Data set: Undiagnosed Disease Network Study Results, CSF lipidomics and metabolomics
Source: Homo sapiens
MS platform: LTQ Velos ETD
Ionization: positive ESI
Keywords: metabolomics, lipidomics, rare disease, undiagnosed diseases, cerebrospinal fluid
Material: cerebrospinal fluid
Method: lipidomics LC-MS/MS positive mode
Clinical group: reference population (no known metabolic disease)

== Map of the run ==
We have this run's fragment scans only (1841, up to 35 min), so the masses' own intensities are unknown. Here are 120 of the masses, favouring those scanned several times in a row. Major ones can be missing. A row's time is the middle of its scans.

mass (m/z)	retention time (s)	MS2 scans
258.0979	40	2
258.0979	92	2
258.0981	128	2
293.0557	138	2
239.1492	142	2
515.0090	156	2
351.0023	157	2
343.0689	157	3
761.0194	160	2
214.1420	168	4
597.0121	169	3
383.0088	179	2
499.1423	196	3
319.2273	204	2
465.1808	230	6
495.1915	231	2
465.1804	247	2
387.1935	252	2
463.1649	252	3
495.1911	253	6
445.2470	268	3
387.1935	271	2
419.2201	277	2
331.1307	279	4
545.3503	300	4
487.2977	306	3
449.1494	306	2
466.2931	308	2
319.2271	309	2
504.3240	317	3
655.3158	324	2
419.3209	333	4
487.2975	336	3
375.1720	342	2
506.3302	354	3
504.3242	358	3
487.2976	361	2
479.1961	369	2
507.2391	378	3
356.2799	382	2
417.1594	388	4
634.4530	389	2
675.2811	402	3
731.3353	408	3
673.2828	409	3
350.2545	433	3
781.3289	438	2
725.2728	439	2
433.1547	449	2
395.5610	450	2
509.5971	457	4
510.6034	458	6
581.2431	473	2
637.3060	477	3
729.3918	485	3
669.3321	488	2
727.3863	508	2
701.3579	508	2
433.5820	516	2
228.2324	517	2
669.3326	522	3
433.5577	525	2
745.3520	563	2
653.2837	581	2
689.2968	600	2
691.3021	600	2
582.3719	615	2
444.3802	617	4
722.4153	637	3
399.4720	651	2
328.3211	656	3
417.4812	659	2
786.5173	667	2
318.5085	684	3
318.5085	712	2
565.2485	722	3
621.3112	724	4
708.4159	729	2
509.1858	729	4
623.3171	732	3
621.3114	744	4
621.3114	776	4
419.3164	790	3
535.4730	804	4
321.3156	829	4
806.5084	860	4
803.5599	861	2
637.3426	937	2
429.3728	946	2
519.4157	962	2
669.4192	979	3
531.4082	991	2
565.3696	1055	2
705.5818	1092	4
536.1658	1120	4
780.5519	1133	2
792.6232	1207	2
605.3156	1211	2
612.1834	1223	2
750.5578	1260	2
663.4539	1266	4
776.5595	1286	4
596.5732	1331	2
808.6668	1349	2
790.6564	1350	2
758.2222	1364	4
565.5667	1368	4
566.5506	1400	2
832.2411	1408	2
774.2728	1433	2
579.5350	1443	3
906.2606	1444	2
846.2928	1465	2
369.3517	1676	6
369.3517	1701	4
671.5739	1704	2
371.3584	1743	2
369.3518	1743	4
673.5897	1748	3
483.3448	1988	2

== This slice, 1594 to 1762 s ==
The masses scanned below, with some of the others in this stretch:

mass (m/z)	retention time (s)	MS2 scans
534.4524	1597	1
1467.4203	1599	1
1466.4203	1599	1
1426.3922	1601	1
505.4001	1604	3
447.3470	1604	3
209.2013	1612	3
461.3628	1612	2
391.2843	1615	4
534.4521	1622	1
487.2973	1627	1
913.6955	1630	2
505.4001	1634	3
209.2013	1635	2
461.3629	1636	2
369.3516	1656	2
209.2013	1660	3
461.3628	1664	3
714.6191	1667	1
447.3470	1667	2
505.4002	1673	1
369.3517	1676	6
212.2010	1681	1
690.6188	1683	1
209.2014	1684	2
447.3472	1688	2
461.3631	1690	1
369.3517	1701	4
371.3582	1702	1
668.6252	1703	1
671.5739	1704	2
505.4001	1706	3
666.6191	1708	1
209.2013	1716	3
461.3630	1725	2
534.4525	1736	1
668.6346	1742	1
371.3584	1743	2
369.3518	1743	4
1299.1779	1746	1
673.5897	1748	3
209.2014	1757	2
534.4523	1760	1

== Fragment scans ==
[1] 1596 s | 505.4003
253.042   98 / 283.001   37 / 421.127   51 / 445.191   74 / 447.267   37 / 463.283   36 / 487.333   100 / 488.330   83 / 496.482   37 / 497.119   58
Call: Ion formula probably C30H53N2O4+. This scan alone may not settle the call. Some main peaks are unassigned, so the spectrum may be mixed.

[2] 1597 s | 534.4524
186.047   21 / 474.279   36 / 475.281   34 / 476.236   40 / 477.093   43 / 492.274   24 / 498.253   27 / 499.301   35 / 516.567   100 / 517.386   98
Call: Ion formula probably C33H60NO4+. This scan alone may not settle the call.

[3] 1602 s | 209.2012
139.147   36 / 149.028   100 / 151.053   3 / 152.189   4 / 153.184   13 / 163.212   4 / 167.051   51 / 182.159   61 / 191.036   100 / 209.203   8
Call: The ion is C13H25N2+. This scan alone may not settle the call. Some main peaks are unassigned, so the spectrum may be mixed.

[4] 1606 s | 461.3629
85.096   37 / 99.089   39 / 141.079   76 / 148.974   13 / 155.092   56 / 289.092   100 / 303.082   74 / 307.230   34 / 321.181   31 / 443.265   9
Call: Ion formula probably C29H49O4+. This scan alone may not settle the call. Some main peaks are unassigned, so the spectrum may be mixed.

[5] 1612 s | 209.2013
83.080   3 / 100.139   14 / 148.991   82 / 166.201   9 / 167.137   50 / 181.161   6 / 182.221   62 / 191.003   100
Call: The ion is C13H25N2+. This scan alone may not settle the call. Some main peaks are unassigned, so the spectrum may be mixed.

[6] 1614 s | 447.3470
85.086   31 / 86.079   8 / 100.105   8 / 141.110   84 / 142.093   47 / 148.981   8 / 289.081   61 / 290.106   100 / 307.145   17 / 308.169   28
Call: Ion formula probably C28H47O4+. This scan alone may not settle the call. Some main peaks are unassigned, so the spectrum may be mixed.

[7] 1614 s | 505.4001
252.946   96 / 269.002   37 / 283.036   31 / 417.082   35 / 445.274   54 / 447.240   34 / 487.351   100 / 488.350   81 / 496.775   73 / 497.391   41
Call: Ion formula probably C30H53N2O4+. This scan alone may not settle the call. Some main peaks are unassigned, so the spectrum may be mixed.

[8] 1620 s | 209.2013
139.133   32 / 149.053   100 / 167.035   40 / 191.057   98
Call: The ion is C13H25N2+. This scan alone may not settle the call. Some main peaks are unassigned, so the spectrum may be mixed.

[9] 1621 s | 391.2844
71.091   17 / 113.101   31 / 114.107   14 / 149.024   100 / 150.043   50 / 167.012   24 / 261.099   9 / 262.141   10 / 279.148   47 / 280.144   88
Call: Ion formula probably C24H39O4+. Some main peaks are unassigned, so the spectrum may be mixed.

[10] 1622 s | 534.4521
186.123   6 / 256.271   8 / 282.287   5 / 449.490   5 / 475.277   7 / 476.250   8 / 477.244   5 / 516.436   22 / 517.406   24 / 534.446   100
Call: Ion formula probably C33H60NO4+. This scan alone may not settle the call.

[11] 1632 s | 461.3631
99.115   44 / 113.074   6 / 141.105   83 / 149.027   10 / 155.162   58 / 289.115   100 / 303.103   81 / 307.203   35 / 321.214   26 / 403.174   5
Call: Ion formula probably C29H49O4+. Another ion of the same compound would help confirm this. Some main peaks are unassigned, so the spectrum may be mixed.

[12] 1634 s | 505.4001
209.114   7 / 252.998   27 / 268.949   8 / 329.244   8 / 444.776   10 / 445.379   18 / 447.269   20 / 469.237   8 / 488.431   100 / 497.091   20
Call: Ion formula probably C30H53N2O4+. This scan alone may not settle the call. Some main peaks are unassigned, so the spectrum may be mixed.

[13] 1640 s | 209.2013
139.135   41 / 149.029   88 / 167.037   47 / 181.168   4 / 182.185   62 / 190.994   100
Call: The ion is C13H25N2+. This scan alone may not settle the call. Some main peaks are unassigned, so the spectrum may be mixed.

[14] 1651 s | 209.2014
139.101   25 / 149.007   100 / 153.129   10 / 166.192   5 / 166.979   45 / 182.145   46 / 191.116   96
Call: The ion is C13H25N2+. This scan alone may not settle the call. Some main peaks are unassigned, so the spectrum may be mixed.

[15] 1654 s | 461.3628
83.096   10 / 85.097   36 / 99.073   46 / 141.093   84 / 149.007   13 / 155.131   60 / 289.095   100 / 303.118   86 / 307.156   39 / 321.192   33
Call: Ion formula probably C29H49O4+. This scan alone may not settle the call. Some main peaks are unassigned, so the spectrum may be mixed.

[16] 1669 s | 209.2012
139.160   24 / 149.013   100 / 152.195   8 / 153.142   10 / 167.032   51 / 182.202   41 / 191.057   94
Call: The ion is C13H25N2+. This scan alone may not settle the call. Some main peaks are unassigned, so the spectrum may be mixed.

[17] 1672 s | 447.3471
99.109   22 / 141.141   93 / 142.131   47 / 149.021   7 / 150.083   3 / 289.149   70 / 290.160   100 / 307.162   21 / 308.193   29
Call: Ion formula probably C28H47O4+. This scan alone may not settle the call. Some main peaks are unassigned, so the spectrum may be mixed.

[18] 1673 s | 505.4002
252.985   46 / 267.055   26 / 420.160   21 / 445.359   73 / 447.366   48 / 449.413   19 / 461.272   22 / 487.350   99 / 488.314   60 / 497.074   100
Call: Ion formula probably C30H53N2O4+. This scan alone may not settle the call.

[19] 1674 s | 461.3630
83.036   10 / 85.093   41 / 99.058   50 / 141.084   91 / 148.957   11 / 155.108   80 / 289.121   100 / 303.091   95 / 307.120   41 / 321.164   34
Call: Ion formula probably C29H49O4+. Another ion of the same compound would help confirm this. Some main peaks are unassigned, so the spectrum may be mixed.

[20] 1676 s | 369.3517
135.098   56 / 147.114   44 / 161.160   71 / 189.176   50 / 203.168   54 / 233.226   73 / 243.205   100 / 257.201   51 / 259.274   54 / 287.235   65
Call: Ion formula probably C27H45+. This scan alone may not settle the call. Some main peaks are unassigned, so the spectrum may be mixed.

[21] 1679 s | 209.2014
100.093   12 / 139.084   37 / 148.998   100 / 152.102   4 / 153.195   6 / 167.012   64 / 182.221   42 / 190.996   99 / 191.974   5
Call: The ion is C13H25N2+. This scan alone may not settle the call. Some main peaks are unassigned, so the spectrum may be mixed.

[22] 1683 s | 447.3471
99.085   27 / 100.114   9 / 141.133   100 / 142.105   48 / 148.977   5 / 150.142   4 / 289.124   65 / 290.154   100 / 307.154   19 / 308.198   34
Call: Ion formula probably C28H47O4+. This scan alone may not settle the call. Some main peaks are unassigned, so the spectrum may be mixed.

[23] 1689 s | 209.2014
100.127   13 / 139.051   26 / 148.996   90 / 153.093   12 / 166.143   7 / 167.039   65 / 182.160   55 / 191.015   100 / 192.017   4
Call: The ion is C13H25N2+. This scan alone may not settle the call. Some main peaks are unassigned, so the spectrum may be mixed.

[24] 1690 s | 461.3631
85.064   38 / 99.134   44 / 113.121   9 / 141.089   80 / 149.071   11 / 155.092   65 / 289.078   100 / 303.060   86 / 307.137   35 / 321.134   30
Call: Ion formula probably C29H49O4+. Another ion of the same compound would help confirm this. Some main peaks are unassigned, so the spectrum may be mixed.

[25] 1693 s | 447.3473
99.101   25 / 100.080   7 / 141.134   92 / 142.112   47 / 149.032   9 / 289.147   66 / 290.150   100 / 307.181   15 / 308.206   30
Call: Ion formula probably C28H47O4+. This scan alone may not settle the call. Some main peaks are unassigned, so the spectrum may be mixed.

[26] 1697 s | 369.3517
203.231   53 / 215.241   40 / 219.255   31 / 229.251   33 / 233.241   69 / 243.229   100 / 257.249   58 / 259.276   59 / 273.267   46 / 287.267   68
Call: The ion is C27H45+. This scan alone may not settle the call. Some main peaks are unassigned, so the spectrum may be mixed.

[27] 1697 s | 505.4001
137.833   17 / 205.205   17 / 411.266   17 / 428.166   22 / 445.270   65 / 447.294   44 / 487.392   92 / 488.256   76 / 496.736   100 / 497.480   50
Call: Ion formula probably C30H53N2O4+. This scan alone may not settle the call.

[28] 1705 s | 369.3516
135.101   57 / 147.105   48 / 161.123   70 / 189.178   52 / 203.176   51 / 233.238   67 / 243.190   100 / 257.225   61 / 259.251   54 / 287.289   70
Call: Ion formula probably C27H45+. This scan alone may not settle the call. Some main peaks are unassigned, so the spectrum may be mixed.

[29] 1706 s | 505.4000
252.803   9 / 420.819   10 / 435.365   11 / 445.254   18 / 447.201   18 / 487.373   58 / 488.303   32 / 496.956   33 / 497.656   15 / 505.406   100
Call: Ion formula probably C30H53N2O4+. This scan alone may not settle the call. Some main peaks are unassigned, so the spectrum may be mixed.

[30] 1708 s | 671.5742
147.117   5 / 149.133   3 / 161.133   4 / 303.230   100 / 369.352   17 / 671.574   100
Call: Fragment formulas: 161.133 C12H17+, 147.117 C11H15+. A weak lead: CE 18:2, C45H76O2, [M+Na]+.

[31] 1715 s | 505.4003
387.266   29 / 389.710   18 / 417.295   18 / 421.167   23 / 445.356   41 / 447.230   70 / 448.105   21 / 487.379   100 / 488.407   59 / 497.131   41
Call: Ion formula probably C30H53N2O4+. This scan alone may not settle the call. Some main peaks are unassigned, so the spectrum may be mixed.

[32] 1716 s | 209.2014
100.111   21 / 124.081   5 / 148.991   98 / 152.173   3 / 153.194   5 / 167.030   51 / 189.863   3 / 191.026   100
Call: The ion is C13H25N2+. This scan alone may not settle the call. Some main peaks are unassigned, so the spectrum may be mixed.

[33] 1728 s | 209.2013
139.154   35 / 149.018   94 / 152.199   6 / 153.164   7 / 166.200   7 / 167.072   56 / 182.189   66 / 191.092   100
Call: The ion is C13H25N2+. This scan alone may not settle the call. Some main peaks are unassigned, so the spectrum may be mixed.

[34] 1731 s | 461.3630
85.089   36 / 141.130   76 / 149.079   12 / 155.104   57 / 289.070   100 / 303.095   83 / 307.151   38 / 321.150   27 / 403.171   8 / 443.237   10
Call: Ion formula probably C29H49O4+. Another ion of the same compound would help confirm this. Some main peaks are unassigned, so the spectrum may be mixed.

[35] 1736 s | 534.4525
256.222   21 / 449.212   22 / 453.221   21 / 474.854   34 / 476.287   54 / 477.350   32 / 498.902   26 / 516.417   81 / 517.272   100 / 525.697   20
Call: Ion formula probably C33H60NO4+. This scan alone may not settle the call.

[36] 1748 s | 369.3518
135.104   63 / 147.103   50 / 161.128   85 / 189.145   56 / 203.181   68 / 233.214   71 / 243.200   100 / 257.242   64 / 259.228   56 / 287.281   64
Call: The ion is C27H45+. This scan alone may not settle the call. Some main peaks are unassigned, so the spectrum may be mixed.

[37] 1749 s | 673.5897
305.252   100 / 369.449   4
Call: The ion is C45H78NaO2+. This scan alone may not settle the call. Some main peaks are unassigned, so the spectrum may be mixed.

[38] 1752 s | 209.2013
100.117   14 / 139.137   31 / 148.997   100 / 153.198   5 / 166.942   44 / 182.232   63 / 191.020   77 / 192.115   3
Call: The ion is C13H25N2+. This scan alone may not settle the call. Some main peaks are unassigned, so the spectrum may be mixed.

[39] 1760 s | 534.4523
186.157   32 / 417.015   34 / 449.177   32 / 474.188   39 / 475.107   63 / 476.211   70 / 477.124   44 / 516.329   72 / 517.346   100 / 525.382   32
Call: Ion formula probably C33H60NO4+. This scan alone may not settle the call. Some main peaks are unassigned, so the spectrum may be mixed.

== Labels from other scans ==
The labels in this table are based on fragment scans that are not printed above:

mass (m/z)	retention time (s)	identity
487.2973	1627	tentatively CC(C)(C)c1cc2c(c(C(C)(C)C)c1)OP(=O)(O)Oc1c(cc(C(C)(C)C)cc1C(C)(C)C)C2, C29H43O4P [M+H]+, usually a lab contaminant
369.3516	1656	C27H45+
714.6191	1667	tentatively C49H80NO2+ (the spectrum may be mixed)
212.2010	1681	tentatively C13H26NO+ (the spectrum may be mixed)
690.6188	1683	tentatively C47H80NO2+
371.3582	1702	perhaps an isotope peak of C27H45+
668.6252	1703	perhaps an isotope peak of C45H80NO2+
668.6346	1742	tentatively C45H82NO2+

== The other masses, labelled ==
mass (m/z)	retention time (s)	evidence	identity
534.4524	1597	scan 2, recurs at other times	tentatively C33H60NO4+ (perhaps background, or a peak's tail)
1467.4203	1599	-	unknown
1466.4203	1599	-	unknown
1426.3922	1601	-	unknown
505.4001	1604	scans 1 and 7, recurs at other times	tentatively C30H53N2O4+ (the spectrum may be mixed) (perhaps background, or a peak's tail)
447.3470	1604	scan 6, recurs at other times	tentatively C28H47O4+ (the spectrum may be mixed) (perhaps background, or a peak's tail)
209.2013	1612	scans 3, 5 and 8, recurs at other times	probably C13H25N2+ (the spectrum may be mixed) (perhaps background, or a peak's tail)
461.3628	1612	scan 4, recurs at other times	tentatively C29H49O4+ (the spectrum may be mixed) (perhaps background, or a peak's tail)
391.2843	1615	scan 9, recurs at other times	tentatively C24H39O4+ (the spectrum may be mixed) (perhaps background, or a peak's tail)
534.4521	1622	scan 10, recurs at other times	tentatively C33H60NO4+ (perhaps background, or a peak's tail)
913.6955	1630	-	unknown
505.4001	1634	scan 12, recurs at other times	tentatively C30H53N2O4+ (the spectrum may be mixed) (perhaps background, or a peak's tail)
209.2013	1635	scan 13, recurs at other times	probably C13H25N2+ (the spectrum may be mixed) (perhaps background, or a peak's tail)
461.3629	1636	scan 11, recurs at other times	tentatively C29H49O4+ (the spectrum may be mixed) (perhaps background, or a peak's tail)
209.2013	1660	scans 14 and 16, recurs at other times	probably C13H25N2+ (the spectrum may be mixed) (perhaps background, or a peak's tail)
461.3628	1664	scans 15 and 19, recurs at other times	tentatively C29H49O4+ (the spectrum may be mixed) (perhaps background, or a peak's tail)
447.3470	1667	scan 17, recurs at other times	tentatively C28H47O4+ (the spectrum may be mixed) (perhaps background, or a peak's tail)
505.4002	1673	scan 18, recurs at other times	tentatively C30H53N2O4+ (perhaps background, or a peak's tail)
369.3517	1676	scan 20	tentatively C27H45+ (the spectrum may be mixed)
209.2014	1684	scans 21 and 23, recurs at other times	probably C13H25N2+ (the spectrum may be mixed) (perhaps background, or a peak's tail)
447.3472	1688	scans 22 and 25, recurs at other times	tentatively C28H47O4+ (the spectrum may be mixed) (perhaps background, or a peak's tail)
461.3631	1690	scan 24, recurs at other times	tentatively C29H49O4+ (the spectrum may be mixed) (perhaps background, or a peak's tail)
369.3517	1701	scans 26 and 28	probably C27H45+ (the spectrum may be mixed)
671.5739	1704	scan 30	tentatively CE 18:2, C45H76O2 [M+Na]+
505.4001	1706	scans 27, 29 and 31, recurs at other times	tentatively C30H53N2O4+ (perhaps background, or a peak's tail)
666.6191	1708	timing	probably [M+NH4]+ of the molecule that gives 671.5739 (tentatively CE 18:2)
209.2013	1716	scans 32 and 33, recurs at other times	probably C13H25N2+ (the spectrum may be mixed) (perhaps background, or a peak's tail)
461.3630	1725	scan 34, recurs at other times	tentatively C29H49O4+ (the spectrum may be mixed) (perhaps background, or a peak's tail)
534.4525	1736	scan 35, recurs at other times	tentatively C33H60NO4+ (perhaps background, or a peak's tail)
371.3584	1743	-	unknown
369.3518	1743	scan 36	probably C27H45+ (the spectrum may be mixed)
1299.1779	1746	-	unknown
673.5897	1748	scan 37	probably C45H78NaO2+ (the spectrum may be mixed)
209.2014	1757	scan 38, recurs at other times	probably C13H25N2+ (the spectrum may be mixed) (perhaps background, or a peak's tail)
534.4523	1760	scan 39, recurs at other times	tentatively C33H60NO4+ (the spectrum may be mixed) (perhaps background, or a peak's tail)

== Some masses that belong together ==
- At 1704 s, 2 masses probably come from one molecule, tentatively CE 18:2 (C45H76O2): 671.5739 [M+Na]+ and 666.6191 [M+NH4]+.